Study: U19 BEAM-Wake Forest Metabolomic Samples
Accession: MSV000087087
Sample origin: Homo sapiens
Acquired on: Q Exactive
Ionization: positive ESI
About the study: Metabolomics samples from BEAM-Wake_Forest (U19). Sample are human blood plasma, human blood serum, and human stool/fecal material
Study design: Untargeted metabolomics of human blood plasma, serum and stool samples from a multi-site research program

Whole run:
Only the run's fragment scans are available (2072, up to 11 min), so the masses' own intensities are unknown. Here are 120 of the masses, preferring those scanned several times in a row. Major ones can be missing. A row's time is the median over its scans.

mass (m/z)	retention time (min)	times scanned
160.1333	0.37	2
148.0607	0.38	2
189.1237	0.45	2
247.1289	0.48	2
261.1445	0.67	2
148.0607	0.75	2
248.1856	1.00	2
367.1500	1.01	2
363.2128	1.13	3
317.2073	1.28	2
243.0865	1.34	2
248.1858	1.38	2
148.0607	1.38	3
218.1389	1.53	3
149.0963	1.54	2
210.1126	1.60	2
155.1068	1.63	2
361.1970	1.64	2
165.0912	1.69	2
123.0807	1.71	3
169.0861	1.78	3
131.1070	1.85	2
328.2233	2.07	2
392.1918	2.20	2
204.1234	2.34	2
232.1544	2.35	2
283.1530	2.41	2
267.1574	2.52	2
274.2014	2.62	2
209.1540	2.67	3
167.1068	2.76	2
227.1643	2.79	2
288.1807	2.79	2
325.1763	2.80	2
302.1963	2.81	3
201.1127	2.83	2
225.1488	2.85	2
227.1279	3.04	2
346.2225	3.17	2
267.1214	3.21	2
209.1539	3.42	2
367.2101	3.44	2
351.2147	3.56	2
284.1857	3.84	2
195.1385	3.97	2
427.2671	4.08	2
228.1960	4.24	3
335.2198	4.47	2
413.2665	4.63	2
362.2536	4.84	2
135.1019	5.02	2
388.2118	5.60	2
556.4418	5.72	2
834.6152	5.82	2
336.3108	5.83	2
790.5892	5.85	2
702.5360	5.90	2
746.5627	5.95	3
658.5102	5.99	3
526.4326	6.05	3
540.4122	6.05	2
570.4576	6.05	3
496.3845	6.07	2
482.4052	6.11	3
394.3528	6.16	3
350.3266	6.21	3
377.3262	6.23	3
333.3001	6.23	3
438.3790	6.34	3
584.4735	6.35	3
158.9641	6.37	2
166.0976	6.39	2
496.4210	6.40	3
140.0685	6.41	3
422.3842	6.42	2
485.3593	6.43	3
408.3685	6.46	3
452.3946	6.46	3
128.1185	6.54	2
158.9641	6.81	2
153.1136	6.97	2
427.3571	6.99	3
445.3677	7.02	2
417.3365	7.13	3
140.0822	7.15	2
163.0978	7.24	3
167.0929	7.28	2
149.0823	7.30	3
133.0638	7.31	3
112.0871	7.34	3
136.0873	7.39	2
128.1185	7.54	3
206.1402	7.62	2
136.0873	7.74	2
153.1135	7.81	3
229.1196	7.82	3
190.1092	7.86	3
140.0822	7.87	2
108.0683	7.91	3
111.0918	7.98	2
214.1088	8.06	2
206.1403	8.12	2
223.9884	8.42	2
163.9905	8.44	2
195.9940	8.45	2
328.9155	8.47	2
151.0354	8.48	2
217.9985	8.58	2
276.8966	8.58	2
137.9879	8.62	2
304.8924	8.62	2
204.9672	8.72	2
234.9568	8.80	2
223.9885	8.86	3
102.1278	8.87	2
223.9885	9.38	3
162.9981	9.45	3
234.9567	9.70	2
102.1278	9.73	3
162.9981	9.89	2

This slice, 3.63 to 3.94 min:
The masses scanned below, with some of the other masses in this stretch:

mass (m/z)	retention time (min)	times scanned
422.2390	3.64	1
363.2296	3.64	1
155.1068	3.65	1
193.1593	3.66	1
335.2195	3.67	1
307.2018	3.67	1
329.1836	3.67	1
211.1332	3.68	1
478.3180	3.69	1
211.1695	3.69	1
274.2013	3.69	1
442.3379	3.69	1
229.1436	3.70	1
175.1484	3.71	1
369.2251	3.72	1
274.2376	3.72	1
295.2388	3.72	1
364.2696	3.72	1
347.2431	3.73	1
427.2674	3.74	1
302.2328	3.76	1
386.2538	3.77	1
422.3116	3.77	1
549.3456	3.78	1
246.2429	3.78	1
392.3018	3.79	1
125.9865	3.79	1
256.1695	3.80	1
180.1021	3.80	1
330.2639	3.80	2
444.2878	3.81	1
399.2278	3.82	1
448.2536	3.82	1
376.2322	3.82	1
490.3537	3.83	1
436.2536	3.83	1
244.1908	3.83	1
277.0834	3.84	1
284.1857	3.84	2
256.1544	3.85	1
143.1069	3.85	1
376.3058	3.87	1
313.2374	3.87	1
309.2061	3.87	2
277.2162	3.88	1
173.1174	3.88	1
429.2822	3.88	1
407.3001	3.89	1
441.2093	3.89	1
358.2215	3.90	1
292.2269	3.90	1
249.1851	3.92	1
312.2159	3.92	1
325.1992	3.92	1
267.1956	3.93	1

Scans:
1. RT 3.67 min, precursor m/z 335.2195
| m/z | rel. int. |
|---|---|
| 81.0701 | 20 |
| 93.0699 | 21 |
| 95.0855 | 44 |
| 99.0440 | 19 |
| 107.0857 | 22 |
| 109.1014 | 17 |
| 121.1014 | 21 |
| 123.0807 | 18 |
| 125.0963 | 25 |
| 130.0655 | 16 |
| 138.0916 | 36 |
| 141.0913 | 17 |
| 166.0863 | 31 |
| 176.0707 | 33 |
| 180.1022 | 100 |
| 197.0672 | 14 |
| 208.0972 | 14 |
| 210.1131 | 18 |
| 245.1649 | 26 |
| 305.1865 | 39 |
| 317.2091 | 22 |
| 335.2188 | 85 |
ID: Composition C18H32NaO4+; not identified further. This ion alone may not settle the call.
Peak assignments: m/z 335.2188 precursor; m/z 317.2091 C18H30NaO3+ (H2O lost); m/z 141.0913 C8H13O2+ (C10H19NaO2 lost); m/z 125.0963 C8H13O+; m/z 123.0807 C8H11O+; m/z 121.1014 C9H13+; m/z 109.1014 C8H13+; m/z 107.0857 C8H11+; m/z 99.0440 C5H7O2+; m/z 95.0855 C7H11+; m/z 93.0699 C7H9+; m/z 81.0701 C6H9+

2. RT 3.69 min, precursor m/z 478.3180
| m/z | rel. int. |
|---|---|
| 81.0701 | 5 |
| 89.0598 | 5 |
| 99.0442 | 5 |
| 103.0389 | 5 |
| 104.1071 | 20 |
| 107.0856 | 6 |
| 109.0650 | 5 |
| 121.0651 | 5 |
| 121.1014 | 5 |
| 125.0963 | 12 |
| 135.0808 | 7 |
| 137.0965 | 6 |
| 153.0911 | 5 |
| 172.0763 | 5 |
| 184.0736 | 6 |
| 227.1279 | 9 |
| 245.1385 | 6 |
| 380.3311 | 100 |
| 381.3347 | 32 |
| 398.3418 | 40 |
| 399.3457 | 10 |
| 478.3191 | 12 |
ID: Fragments with one fitting formula: 137.0965 C9H13O+, 135.0808 C9H11O+, 125.0963 C8H13O+, 121.1014 C9H13+, 121.0651 C8H9O+, 107.0856 C8H11+, 104.1071 C5H14NO+, 103.0389 C4H7O3+. Often a marker: 104.1071 (choline); isomers are possible.

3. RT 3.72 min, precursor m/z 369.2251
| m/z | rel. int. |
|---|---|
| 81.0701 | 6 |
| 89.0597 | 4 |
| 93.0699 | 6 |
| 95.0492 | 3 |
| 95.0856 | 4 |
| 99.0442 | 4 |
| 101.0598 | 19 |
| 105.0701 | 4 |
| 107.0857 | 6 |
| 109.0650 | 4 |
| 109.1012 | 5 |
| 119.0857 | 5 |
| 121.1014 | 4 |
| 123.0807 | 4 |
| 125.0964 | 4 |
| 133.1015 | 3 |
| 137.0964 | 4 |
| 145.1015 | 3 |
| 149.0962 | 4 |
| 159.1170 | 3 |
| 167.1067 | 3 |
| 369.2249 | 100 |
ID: A weak lead: FA 18:1;O4, C18H34O6, [M+Na]+. This ion alone may not settle the call.
Peak assignments: m/z 369.2249 precursor; m/z 167.1067 C10H15O2+; m/z 159.1170 C12H15+; m/z 149.0962 C10H13O+; m/z 145.1015 C11H13+; m/z 137.0964 C9H13O+; m/z 133.1015 C10H13+; m/z 125.0964 C8H13O+; m/z 123.0807 C8H11O+; m/z 121.1014 C9H13+; m/z 119.0857 C9H11+; m/z 109.1012 C8H13+; m/z 109.0650 C7H9O+; m/z 107.0857 C8H11+; m/z 105.0701 C8H9+; m/z 101.0598 C5H9O2+; m/z 99.0442 C5H7O2+; m/z 95.0856 C7H11+; m/z 95.0492 C6H7O+; m/z 93.0699 C7H9+; m/z 89.0597 C4H9O2+; m/z 81.0701 C6H9+

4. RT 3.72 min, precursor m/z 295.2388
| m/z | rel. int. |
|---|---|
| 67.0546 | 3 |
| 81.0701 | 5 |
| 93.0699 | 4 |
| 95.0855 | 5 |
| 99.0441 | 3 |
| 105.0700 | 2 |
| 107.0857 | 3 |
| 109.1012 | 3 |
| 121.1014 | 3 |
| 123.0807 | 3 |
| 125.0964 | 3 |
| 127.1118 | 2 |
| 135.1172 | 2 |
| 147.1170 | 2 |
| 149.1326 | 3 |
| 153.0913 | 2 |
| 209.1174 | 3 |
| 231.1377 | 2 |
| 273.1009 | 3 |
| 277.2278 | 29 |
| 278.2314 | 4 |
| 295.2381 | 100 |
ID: Losses from the precursor: H2O to 277.2278. Candidate ion formulas, none certain: C17H31N2O2+ 0.87. Top candidate: [M+H]+ of C17H30N2O2. If C17H31N2O2+: peaks explained: 277.2278 C17H29N2O+, 153.0913 C9H13O2+, 149.1326 C11H17+, 147.1170 C11H15+, 135.1172 C10H15+, 127.1118 C8H15O+, 125.0964 C8H13O+, 123.0807 C8H11O+, 121.1014 C9H13+, 109.1012 C8H13+, 107.0857 C8H11+, 105.0700 C8H9+, 99.0441 C5H7O2+, 95.0855 C7H11+, 93.0699 C7H9+, 81.0701 C6H9+, 67.0546 C5H7+.

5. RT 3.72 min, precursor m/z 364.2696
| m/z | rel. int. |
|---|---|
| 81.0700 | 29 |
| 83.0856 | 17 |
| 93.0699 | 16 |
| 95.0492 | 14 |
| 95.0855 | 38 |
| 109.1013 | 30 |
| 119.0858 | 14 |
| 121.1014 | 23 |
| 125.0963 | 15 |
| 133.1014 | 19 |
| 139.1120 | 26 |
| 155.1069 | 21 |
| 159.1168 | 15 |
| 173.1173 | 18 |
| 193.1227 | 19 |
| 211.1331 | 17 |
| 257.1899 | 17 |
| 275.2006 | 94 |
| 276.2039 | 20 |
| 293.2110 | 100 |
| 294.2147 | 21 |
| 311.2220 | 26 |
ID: Appears at about the same time as scan 3, and together they fit one molecule, C18H34O6, as [M+Na]+ there and [M+NH4]+ here. So this ion is probably C18H38NO6+.
Peak assignments: m/z 311.2220 C18H31O4+ (2 H2O + NH3 lost); m/z 293.2110 C18H29O3+; m/z 275.2006 C18H27O2+; m/z 193.1227 C12H17O2+; m/z 173.1173 C9H17O3+ (C9H21NO3 lost); m/z 159.1168 C12H15+; m/z 155.1069 C9H15O2+; m/z 139.1120 C9H15O+; m/z 133.1014 C10H13+; m/z 125.0963 C8H13O+; m/z 121.1014 C9H13+; m/z 119.0858 C9H11+; m/z 109.1013 C8H13+; m/z 95.0855 C7H11+; m/z 95.0492 C6H7O+; m/z 93.0699 C7H9+; m/z 83.0856 C6H11+; m/z 81.0700 C6H9+

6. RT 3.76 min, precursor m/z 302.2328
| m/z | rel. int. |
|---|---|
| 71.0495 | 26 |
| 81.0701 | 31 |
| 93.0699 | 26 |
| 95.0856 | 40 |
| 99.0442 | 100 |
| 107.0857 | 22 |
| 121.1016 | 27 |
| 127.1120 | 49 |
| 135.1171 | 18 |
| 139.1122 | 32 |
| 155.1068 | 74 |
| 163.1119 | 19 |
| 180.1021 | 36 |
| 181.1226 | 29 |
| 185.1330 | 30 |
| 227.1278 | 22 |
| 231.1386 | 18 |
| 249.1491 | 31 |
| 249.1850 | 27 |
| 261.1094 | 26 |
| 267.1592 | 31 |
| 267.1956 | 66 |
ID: Ion C16H32NO4+, likely [M+NH4]+ of C16H28O4; structure open.
Peak assignments: m/z 267.1956 C16H27O3+ (H2O + NH3 lost); m/z 249.1850 C16H25O2+ (2 H2O + NH3 lost); m/z 185.1330 C14H17+; m/z 163.1119 C11H15O+; m/z 155.1068 C9H15O2+ (C7H17NO2 lost); m/z 139.1122 C9H15O+ (C7H17NO3 lost); m/z 135.1171 C10H15+; m/z 127.1120 C8H15O+ (C8H17NO3 lost); m/z 121.1016 C9H13+; m/z 107.0857 C8H11+; m/z 99.0442 C5H7O2+; m/z 95.0856 C7H11+; m/z 93.0699 C7H9+; m/z 81.0701 C6H9+; m/z 71.0495 C4H7O+

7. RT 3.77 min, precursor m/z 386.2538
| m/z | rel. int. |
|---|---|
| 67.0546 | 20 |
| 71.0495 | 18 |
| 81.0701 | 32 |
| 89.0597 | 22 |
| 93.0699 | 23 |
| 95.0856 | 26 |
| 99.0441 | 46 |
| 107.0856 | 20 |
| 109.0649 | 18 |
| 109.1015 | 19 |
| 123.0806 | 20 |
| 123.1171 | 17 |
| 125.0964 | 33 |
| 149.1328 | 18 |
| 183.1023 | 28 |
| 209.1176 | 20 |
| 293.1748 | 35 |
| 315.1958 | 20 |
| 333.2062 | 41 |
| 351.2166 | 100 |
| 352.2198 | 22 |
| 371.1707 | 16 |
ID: Ion C20H36NO6+, likely [M+NH4]+ of C20H32O6; structure open.
Peak assignments: m/z 351.2166 C20H31O5+ (H2O + NH3 lost); m/z 333.2062 C20H29O4+ (2 H2O + NH3 lost); m/z 315.1958 C20H27O3+; m/z 293.1748 C17H25O4+; m/z 209.1176 C12H17O3+ (C8H19NO3 lost); m/z 183.1023 C10H15O3+; m/z 149.1328 C11H17+; m/z 125.0964 C8H13O+; m/z 123.1171 C9H15+; m/z 123.0806 C8H11O+; m/z 109.1015 C8H13+; m/z 109.0649 C7H9O+; m/z 107.0856 C8H11+; m/z 99.0441 C5H7O2+; m/z 95.0856 C7H11+; m/z 93.0699 C7H9+; m/z 89.0597 C4H9O2+; m/z 81.0701 C6H9+; m/z 71.0495 C4H7O+; m/z 67.0546 C5H7+

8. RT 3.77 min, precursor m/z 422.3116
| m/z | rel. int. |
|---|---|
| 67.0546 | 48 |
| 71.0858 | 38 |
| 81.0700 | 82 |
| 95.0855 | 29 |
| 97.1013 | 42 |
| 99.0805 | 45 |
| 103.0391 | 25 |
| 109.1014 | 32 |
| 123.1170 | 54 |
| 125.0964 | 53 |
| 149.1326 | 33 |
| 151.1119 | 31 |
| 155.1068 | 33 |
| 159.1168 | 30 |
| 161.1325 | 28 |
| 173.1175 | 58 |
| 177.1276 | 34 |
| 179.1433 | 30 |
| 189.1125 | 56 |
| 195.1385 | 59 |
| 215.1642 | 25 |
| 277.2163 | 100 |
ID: Likely the lipid MG 18:1;O3 (C21H40O7, [M+NH4]+).
Peak assignments: m/z 277.2163 C18H29O2+; m/z 215.1642 C12H23O3+; m/z 195.1385 C12H19O2+; m/z 189.1125 C9H17O4+; m/z 179.1433 C12H19O+; m/z 177.1276 C12H17O+; m/z 173.1175 C9H17O3+; m/z 161.1325 C12H17+; m/z 159.1168 C12H15+; m/z 155.1068 C9H15O2+; m/z 151.1119 C10H15O+; m/z 149.1326 C11H17+; m/z 125.0964 C8H13O+; m/z 123.1170 C9H15+; m/z 109.1014 C8H13+; m/z 103.0391 C4H7O3+; m/z 99.0805 C6H11O+; m/z 97.1013 C7H13+; m/z 95.0855 C7H11+; m/z 81.0700 C6H9+; m/z 71.0858 C5H11+; m/z 67.0546 C5H7+

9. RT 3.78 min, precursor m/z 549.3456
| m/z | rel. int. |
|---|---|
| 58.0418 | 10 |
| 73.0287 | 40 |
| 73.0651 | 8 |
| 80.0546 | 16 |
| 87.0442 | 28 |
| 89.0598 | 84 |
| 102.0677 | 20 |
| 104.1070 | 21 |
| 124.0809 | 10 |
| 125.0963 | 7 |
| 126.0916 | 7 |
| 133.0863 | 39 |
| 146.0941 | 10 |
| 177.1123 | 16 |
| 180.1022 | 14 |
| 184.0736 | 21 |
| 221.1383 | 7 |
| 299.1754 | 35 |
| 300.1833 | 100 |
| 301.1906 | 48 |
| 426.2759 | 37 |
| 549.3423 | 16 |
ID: Tentative composition C32H45N4O4+. This scan alone may not settle the call.
Peak assignments: m/z 549.3423 precursor; m/z 426.2759 C25H36N3O3+ (C7H9NO lost); m/z 301.1906 C18H25N2O2+; m/z 300.1833 C18H24N2O2+•; m/z 299.1754 C18H23N2O2+; m/z 180.1022 C10H14NO2+; m/z 126.0916 C7H12NO+; m/z 125.0963 C8H13O+; m/z 104.1070 C5H14NO+; m/z 87.0442 C4H7O2+; m/z 73.0651 C4H9O+; m/z 73.0287 C3H5O2+

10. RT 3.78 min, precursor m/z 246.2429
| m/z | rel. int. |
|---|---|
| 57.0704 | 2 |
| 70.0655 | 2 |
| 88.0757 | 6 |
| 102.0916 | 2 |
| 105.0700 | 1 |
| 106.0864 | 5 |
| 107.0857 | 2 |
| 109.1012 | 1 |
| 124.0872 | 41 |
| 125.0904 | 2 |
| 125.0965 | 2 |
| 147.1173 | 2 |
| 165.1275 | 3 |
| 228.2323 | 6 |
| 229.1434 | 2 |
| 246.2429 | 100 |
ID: Composition C14H32NO2+; not identified further.

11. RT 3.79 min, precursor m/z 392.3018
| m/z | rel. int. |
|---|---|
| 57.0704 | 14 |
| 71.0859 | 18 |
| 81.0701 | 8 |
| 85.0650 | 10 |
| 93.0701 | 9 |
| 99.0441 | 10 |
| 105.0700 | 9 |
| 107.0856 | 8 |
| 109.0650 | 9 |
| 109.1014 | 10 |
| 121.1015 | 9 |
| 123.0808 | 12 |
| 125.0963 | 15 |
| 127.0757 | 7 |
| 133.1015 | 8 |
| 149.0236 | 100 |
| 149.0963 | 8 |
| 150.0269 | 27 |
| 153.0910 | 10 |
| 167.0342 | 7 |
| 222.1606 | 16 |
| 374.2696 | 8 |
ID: Fragments with one fitting formula: 149.0963 C10H13O+, 133.1015 C10H13+, 127.0757 C7H11O2+, 125.0963 C8H13O+, 123.0808 C8H11O+, 121.1015 C9H13+, 109.1014 C8H13+, 109.0650 C7H9O+, 107.0856 C8H11+, 105.0700 C8H9+, 99.0441 C5H7O2+, 93.0701 C7H9+, 85.0650 C5H9O+, 81.0701 C6H9+, 71.0859 C5H11+, 57.0704 C4H9+.

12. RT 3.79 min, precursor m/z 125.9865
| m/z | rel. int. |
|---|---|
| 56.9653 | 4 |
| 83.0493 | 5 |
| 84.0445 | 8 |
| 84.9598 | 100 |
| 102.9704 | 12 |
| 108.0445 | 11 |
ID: Probably not a sample metabolite as such: calcium adduct ion, CaC3H4NO2+.

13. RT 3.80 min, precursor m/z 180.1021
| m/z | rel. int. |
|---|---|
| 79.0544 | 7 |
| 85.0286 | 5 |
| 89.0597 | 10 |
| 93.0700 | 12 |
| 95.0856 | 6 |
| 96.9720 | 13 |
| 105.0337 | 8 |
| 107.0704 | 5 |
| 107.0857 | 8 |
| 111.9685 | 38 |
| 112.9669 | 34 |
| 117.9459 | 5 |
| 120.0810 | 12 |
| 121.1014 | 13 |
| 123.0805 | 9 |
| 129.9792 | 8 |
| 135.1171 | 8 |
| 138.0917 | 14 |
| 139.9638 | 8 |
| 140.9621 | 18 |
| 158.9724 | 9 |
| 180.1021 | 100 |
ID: Ion C10H14NO2+, likely [M+H]+ of C10H13NO2; structure open.

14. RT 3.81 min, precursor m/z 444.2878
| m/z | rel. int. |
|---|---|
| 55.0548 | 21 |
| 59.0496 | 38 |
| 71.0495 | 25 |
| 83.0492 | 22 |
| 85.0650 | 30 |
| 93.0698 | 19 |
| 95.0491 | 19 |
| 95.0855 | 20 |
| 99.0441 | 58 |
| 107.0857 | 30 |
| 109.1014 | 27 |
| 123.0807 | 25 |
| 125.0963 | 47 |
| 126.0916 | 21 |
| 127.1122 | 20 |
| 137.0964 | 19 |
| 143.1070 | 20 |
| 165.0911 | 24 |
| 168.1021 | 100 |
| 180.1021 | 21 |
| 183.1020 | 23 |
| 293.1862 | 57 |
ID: Fragments with one fitting formula: 143.1070 C8H15O2+, 137.0964 C9H13O+, 127.1122 C8H15O+, 126.0916 C7H12NO+, 125.0963 C8H13O+, 123.0807 C8H11O+, 109.1014 C8H13+, 107.0857 C8H11+, 99.0441 C5H7O2+, 95.0855 C7H11+, 95.0491 C6H7O+, 93.0698 C7H9+, 85.0650 C5H9O+, 83.0492 C5H7O+, 71.0495 C4H7O+, 59.0496 C3H7O+, 55.0548 C4H7+.

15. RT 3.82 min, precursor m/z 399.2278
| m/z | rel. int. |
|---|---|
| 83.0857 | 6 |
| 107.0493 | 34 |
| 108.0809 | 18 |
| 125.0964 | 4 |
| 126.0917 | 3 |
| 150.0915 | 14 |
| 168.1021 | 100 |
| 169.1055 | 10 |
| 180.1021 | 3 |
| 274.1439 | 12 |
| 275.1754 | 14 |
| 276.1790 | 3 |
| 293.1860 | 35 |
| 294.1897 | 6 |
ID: Ion C23H31N2O4+, likely [M+H]+ of C23H30N2O4; structure open.
Peak assignments: m/z 293.1860 C16H25N2O3+ (C7H6O lost); m/z 275.1754 C16H23N2O2+ (C7H8O2 lost); m/z 274.1439 C16H20NO3+ (C7H11NO lost); m/z 168.1021 C9H14NO2+; m/z 150.0915 C9H12NO+; m/z 108.0809 C7H10N+; m/z 107.0493 C7H7O+; m/z 83.0857 C6H11+

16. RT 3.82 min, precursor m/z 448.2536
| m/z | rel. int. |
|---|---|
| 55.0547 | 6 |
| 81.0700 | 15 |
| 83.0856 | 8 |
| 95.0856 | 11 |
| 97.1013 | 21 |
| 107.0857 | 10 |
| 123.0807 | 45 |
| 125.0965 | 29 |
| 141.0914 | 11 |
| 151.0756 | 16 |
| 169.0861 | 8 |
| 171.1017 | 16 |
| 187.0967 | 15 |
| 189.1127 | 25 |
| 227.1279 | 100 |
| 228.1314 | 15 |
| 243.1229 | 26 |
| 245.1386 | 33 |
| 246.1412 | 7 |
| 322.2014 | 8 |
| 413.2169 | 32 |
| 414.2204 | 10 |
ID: Tentative composition C21H38NO9+.
Peak assignments: m/z 413.2169 C21H33O8+ (H2O + NH3 lost); m/z 322.2014 C18H28NO4+; m/z 245.1386 C12H21O5+; m/z 243.1229 C12H19O5+; m/z 227.1279 C12H19O4+; m/z 189.1127 C9H17O4+; m/z 187.0967 C9H15O4+; m/z 171.1017 C9H15O3+; m/z 169.0861 C9H13O3+; m/z 151.0756 C9H11O2+; m/z 141.0914 C8H13O2+; m/z 125.0965 C8H13O+; m/z 123.0807 C8H11O+; m/z 107.0857 C8H11+; m/z 97.1013 C7H13+; m/z 95.0856 C7H11+; m/z 83.0856 C6H11+; m/z 81.0700 C6H9+; m/z 55.0547 C4H7+

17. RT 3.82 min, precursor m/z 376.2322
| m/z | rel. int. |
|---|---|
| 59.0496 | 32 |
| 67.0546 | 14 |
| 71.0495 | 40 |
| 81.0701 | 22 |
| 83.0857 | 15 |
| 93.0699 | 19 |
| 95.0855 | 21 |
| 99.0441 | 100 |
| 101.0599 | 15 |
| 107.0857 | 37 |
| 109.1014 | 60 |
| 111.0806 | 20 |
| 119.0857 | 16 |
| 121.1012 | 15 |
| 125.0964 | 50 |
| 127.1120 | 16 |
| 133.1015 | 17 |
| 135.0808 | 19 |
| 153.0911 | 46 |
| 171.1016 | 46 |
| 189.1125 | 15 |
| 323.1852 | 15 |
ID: Ion C18H34NO7+, likely [M+NH4]+ of C18H30O7; structure open. This scan alone may not settle the call.
Peak assignments: m/z 323.1852 C18H27O5+ (2 H2O + NH3 lost); m/z 189.1125 C9H17O4+ (C9H17NO3 lost); m/z 171.1016 C9H15O3+; m/z 153.0911 C9H13O2+; m/z 135.0808 C9H11O+; m/z 133.1015 C10H13+; m/z 127.1120 C8H15O+; m/z 125.0964 C8H13O+; m/z 121.1012 C9H13+; m/z 119.0857 C9H11+; m/z 111.0806 C7H11O+; m/z 109.1014 C8H13+; m/z 107.0857 C8H11+; m/z 101.0599 C5H9O2+; m/z 99.0441 C5H7O2+; m/z 95.0855 C7H11+; m/z 93.0699 C7H9+; m/z 83.0857 C6H11+; m/z 81.0701 C6H9+; m/z 71.0495 C4H7O+; m/z 67.0546 C5H7+; m/z 59.0496 C3H7O+

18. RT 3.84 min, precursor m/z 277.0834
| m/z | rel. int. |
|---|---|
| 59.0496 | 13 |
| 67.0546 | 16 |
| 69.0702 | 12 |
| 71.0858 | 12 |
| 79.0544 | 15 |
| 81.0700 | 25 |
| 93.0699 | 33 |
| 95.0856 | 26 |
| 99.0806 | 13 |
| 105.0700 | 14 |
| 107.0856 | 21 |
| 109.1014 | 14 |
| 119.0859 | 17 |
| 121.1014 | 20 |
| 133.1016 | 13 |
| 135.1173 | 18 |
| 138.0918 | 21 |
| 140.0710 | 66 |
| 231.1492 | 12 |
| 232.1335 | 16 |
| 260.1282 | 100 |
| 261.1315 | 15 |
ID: Fragments with one fitting formula: 140.0710 C7H10NO2+, 135.1173 C10H15+, 133.1016 C10H13+, 121.1014 C9H13+, 119.0859 C9H11+, 109.1014 C8H13+, 107.0856 C8H11+, 105.0700 C8H9+, 99.0806 C6H11O+, 95.0856 C7H11+, 93.0699 C7H9+, 81.0700 C6H9+, 79.0544 C6H7+, 71.0858 C5H11+, 69.0702 C5H9+, 67.0546 C5H7+, 59.0496 C3H7O+.

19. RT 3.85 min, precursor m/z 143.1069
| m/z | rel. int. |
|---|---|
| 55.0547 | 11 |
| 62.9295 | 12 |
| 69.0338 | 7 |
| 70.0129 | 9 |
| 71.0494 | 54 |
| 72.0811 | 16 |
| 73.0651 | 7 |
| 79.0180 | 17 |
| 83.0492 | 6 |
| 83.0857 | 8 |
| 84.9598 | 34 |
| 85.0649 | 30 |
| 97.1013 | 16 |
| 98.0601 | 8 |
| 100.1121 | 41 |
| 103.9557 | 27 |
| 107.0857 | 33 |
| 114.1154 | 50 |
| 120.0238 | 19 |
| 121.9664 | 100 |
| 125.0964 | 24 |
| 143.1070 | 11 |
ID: Tentative composition C8H15O2+. Some main peaks are unassigned, so the spectrum may be mixed.

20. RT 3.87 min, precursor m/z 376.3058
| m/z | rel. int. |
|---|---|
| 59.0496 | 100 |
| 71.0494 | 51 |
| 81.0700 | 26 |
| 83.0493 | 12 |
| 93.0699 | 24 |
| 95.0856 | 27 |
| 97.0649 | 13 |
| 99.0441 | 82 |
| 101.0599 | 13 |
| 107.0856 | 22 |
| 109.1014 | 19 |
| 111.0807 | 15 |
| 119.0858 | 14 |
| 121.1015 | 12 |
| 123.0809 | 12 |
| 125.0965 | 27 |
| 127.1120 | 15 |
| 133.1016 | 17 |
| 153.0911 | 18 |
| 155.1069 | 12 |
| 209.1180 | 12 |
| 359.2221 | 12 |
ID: Ion C20H42NO5+, likely [M+NH4]+ of C20H38O5; structure open.
Peak assignments: m/z 155.1069 C9H15O2+; m/z 153.0911 C9H13O2+; m/z 133.1016 C10H13+; m/z 127.1120 C8H15O+; m/z 125.0965 C8H13O+; m/z 123.0809 C8H11O+; m/z 121.1015 C9H13+; m/z 119.0858 C9H11+; m/z 111.0807 C7H11O+; m/z 109.1014 C8H13+; m/z 107.0856 C8H11+; m/z 101.0599 C5H9O2+; m/z 99.0441 C5H7O2+; m/z 97.0649 C6H9O+; m/z 95.0856 C7H11+; m/z 93.0699 C7H9+; m/z 83.0493 C5H7O+; m/z 81.0700 C6H9+; m/z 71.0494 C4H7O+; m/z 59.0496 C3H7O+

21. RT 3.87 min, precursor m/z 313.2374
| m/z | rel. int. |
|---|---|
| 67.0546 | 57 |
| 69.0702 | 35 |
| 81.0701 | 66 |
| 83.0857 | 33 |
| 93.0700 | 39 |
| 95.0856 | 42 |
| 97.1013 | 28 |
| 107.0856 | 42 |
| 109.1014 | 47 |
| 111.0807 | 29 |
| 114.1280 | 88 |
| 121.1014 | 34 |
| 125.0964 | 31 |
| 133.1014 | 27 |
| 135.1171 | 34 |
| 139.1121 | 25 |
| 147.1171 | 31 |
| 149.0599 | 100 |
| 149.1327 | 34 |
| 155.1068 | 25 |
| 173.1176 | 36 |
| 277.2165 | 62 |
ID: Ion C18H33O4+, likely [M+H]+ of C18H32O4; structure open.
Peak assignments: m/z 277.2165 C18H29O2+ (2 H2O lost); m/z 173.1176 C9H17O3+ (C9H16O lost); m/z 155.1068 C9H15O2+ (C9H18O2 lost); m/z 149.1327 C11H17+ (C7H16O4 lost); m/z 149.0599 C9H9O2+; m/z 147.1171 C11H15+; m/z 139.1121 C9H15O+ (C9H18O3 lost); m/z 135.1171 C10H15+ (C8H18O4 lost); m/z 133.1014 C10H13+; m/z 125.0964 C8H13O+ (C10H20O3 lost); m/z 121.1014 C9H13+ (C9H20O4 lost); m/z 111.0807 C7H11O+; m/z 109.1014 C8H13+; m/z 107.0856 C8H11+; m/z 97.1013 C7H13+; m/z 95.0856 C7H11+; m/z 93.0700 C7H9+; m/z 83.0857 C6H11+; m/z 81.0701 C6H9+; m/z 69.0702 C5H9+; m/z 67.0546 C5H7+

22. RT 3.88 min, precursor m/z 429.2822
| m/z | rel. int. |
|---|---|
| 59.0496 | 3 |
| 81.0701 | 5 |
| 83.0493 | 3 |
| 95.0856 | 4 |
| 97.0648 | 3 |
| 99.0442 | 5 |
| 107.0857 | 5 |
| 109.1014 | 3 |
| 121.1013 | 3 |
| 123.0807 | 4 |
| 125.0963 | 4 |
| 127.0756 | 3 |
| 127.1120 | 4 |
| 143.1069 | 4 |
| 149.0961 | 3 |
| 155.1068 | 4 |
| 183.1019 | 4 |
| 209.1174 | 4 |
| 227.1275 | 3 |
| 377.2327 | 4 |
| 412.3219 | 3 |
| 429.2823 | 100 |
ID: Ion C21H42NaO7+, likely [M+Na]+ of C21H42O7; structure open. This ion alone may not settle the call.
Peak assignments: m/z 429.2823 precursor; m/z 227.1275 C12H19O4+; m/z 209.1174 C12H17O3+; m/z 183.1019 C10H15O3+; m/z 155.1068 C9H15O2+; m/z 149.0961 C10H13O+; m/z 143.1069 C8H15O2+; m/z 127.1120 C8H15O+; m/z 127.0756 C7H11O2+; m/z 125.0963 C8H13O+; m/z 123.0807 C8H11O+; m/z 121.1013 C9H13+; m/z 109.1014 C8H13+; m/z 107.0857 C8H11+; m/z 99.0442 C5H7O2+; m/z 97.0648 C6H9O+; m/z 95.0856 C7H11+; m/z 83.0493 C5H7O+; m/z 81.0701 C6H9+; m/z 59.0496 C3H7O+

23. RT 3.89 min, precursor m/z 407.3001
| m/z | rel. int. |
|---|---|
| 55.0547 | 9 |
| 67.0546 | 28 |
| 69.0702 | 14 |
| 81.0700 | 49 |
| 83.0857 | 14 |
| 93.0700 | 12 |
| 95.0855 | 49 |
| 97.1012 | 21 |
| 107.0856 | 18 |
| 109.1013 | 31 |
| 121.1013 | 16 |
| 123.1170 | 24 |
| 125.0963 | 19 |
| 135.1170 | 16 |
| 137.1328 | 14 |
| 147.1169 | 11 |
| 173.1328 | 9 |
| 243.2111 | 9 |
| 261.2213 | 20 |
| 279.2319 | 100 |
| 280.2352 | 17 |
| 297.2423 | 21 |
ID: Elutes with scan 22, and together they fit one molecule, C21H42O7, as [M+Na]+ there and [M+H]+ here. So this ion is probably C21H43O7+.
Peak assignments: m/z 297.2423 C18H33O3+; m/z 279.2319 C18H31O2+; m/z 261.2213 C18H29O+; m/z 243.2111 C18H27+; m/z 173.1328 C13H17+; m/z 147.1169 C11H15+; m/z 137.1328 C10H17+; m/z 135.1170 C10H15+; m/z 125.0963 C8H13O+; m/z 123.1170 C9H15+; m/z 121.1013 C9H13+; m/z 109.1013 C8H13+; m/z 107.0856 C8H11+; m/z 97.1012 C7H13+; m/z 95.0855 C7H11+; m/z 93.0700 C7H9+; m/z 83.0857 C6H11+; m/z 81.0700 C6H9+; m/z 69.0702 C5H9+; m/z 67.0546 C5H7+; m/z 55.0547 C4H7+

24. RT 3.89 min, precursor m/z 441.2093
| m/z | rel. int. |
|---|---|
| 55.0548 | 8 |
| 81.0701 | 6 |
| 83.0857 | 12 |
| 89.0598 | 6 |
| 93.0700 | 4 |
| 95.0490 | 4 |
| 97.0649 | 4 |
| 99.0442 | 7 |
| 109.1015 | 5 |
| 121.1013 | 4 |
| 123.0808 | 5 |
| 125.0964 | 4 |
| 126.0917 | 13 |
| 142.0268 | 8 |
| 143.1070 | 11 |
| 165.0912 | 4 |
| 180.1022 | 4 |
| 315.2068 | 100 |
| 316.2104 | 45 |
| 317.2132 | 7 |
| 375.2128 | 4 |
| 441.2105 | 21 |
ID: Composition C20H34NaO9+; not identified further. This ion alone may not settle the call.

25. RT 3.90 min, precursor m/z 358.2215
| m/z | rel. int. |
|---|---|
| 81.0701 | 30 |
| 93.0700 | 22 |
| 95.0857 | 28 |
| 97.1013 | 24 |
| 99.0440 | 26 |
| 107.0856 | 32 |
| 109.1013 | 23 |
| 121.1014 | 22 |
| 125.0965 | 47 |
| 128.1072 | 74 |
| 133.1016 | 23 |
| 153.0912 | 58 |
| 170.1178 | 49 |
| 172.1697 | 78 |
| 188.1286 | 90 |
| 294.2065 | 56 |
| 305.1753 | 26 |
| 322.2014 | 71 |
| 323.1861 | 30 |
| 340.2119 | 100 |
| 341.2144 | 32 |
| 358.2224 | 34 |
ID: Composition C18H32NO6+; not identified further. Likely class: Fatty Acyls.
Peak assignments: m/z 358.2224 precursor; m/z 340.2119 C18H30NO5+ (H2O lost); m/z 323.1861 C18H27O5+ (H2O + NH3 lost); m/z 322.2014 C18H28NO4+ (2 H2O lost); m/z 305.1753 C18H25O4+ (2 H2O + NH3 lost); m/z 294.2065 C17H28NO3+ (CH2O2 + H2O lost); m/z 188.1286 C9H18NO3+ (C9H14O3 lost); m/z 172.1697 C10H22NO+ (C8H10O5 lost); m/z 170.1178 C9H16NO2+ (C9H16O4 lost); m/z 153.0912 C9H13O2+; m/z 133.1016 C10H13+; m/z 128.1072 C7H14NO+; m/z 125.0965 C8H13O+; m/z 121.1014 C9H13+; m/z 109.1013 C8H13+; m/z 107.0856 C8H11+; m/z 99.0440 C5H7O2+; m/z 97.1013 C7H13+; m/z 95.0857 C7H11+; m/z 93.0700 C7H9+; m/z 81.0701 C6H9+

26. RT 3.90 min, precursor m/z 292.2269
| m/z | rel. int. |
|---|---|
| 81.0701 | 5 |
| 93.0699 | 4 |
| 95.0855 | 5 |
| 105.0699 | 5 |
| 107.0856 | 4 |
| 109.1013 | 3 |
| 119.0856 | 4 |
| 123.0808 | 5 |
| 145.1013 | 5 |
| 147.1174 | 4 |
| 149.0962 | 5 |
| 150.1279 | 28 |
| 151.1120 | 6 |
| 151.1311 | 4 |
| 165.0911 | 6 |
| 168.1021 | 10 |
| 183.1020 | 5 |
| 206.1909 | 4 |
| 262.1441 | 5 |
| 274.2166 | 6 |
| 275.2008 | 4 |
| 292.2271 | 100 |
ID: Composition C18H30NO2+; not identified further.
Peak assignments: m/z 292.2271 precursor; m/z 275.2008 C18H27O2+ (NH3 lost); m/z 274.2166 C18H28NO+ (H2O lost); m/z 206.1909 C14H24N+ (C4H6O2 lost); m/z 168.1021 C9H14NO2+ (C9H16 lost); m/z 165.0911 C10H13O2+ (C8H17N lost); m/z 151.1120 C10H15O+ (C8H15NO lost); m/z 150.1279 C10H16N+ (C8H14O2 lost); m/z 149.0962 C10H13O+ (C8H17NO lost); m/z 147.1174 C11H15+ (C7H15NO2 lost); m/z 145.1013 C11H13+ (C7H17NO2 lost); m/z 123.0808 C8H11O+ (C10H19NO lost); m/z 119.0856 C9H11+ (C9H19NO2 lost); m/z 109.1013 C8H13+ (C10H17NO2 lost); m/z 107.0856 C8H11+ (C10H19NO2 lost); m/z 105.0699 C8H9+ (C10H21NO2 lost); m/z 95.0855 C7H11+ (C11H19NO2 lost); m/z 93.0699 C7H9+ (C11H21NO2 lost); m/z 81.0701 C6H9+

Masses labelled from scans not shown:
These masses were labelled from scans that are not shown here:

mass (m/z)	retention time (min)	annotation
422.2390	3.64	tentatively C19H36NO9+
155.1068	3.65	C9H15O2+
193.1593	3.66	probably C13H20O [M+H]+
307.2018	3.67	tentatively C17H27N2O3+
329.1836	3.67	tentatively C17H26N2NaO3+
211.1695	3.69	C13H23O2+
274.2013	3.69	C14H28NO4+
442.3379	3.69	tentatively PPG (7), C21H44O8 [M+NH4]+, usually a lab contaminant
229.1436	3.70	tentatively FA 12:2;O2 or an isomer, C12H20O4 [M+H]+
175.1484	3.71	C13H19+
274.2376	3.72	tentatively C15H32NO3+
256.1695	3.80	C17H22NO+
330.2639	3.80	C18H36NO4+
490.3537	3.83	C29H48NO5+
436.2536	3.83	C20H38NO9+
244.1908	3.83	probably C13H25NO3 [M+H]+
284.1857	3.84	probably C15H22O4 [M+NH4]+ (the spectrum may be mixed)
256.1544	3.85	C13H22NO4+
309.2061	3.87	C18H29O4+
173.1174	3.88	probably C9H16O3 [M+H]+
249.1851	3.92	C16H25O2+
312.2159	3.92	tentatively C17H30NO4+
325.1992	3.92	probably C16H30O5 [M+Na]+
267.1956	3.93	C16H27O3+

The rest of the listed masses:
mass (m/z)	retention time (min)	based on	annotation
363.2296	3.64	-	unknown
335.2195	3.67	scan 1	probably C18H32NaO4+
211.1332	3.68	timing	probably [M+H-H2O]+ of the molecule that gives 229.1436 (tentatively FA 12:2;O2 or an isomer)
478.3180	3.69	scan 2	unknown
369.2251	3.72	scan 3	tentatively FA 18:1;O4, C18H34O6 [M+Na]+
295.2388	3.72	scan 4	unknown
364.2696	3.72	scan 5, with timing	probably [M+NH4]+ of the molecule that gives 369.2251 (tentatively FA 18:1;O4)
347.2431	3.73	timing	probably [M+H]+ of the molecule that gives 369.2251 (tentatively FA 18:1;O4)
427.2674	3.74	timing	probably [M+Na]+ of the molecule that gives 422.3116 (likely MG 18:1;O3)
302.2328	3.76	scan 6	probably C16H28O4 [M+NH4]+
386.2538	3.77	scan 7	probably C20H32O6 [M+NH4]+
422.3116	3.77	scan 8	likely MG 18:1;O3, C21H40O7 [M+NH4]+
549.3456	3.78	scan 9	tentatively C32H45N4O4+
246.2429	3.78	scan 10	probably C14H32NO2+
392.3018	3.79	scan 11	unknown
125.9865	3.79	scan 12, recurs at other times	probably a calcium adduct ion (perhaps background, or a peak's tail)
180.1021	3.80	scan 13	probably C10H13NO2 [M+H]+
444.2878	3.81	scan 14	unknown
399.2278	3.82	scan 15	probably C23H30N2O4 [M+H]+
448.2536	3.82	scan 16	tentatively C21H38NO9+
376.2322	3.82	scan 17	probably C18H30O7 [M+NH4]+
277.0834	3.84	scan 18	unknown
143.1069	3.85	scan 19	tentatively C8H15O2+ (the spectrum may be mixed)
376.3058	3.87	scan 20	probably C20H38O5 [M+NH4]+
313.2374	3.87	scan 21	probably C18H32O4 [M+H]+
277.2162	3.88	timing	probably [M+H-2H2O]+ of the molecule that gives 313.2374 (C18H32O4)
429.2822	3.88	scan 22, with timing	probably [M+Na]+ of the molecule that gives 407.3001 (C21H42O7)
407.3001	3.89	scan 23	probably C21H42O7 [M+H]+
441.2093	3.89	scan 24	probably C20H34NaO9+
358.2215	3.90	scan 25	C18H32NO6+
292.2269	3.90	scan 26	C18H30NO2+

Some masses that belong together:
- At 3.70 min, 2 masses probably come from one molecule, tentatively FA 12:2;O2 or an isomer (C12H20O4): 229.1436 [M+H]+ and 211.1332 [M+H-H2O]+.
- At 3.72 min, 3 masses probably come from one molecule, tentatively FA 18:1;O4 (C18H34O6): 369.2251 [M+Na]+, 347.2431 [M+H]+ and 364.2696 [M+NH4]+.
- At 3.77 min, 2 masses probably come from one molecule, likely MG 18:1;O3 (C21H40O7): 422.3116 [M+NH4]+ and 427.2674 [M+Na]+.
- At 3.87 min, 2 masses probably come from one molecule, C18H32O4: 313.2374 [M+H]+ and 277.2162 [M+H-2H2O]+.
- At 3.89 min, 2 masses probably come from one molecule, C21H42O7: 407.3001 [M+H]+ and 429.2822 [M+Na]+.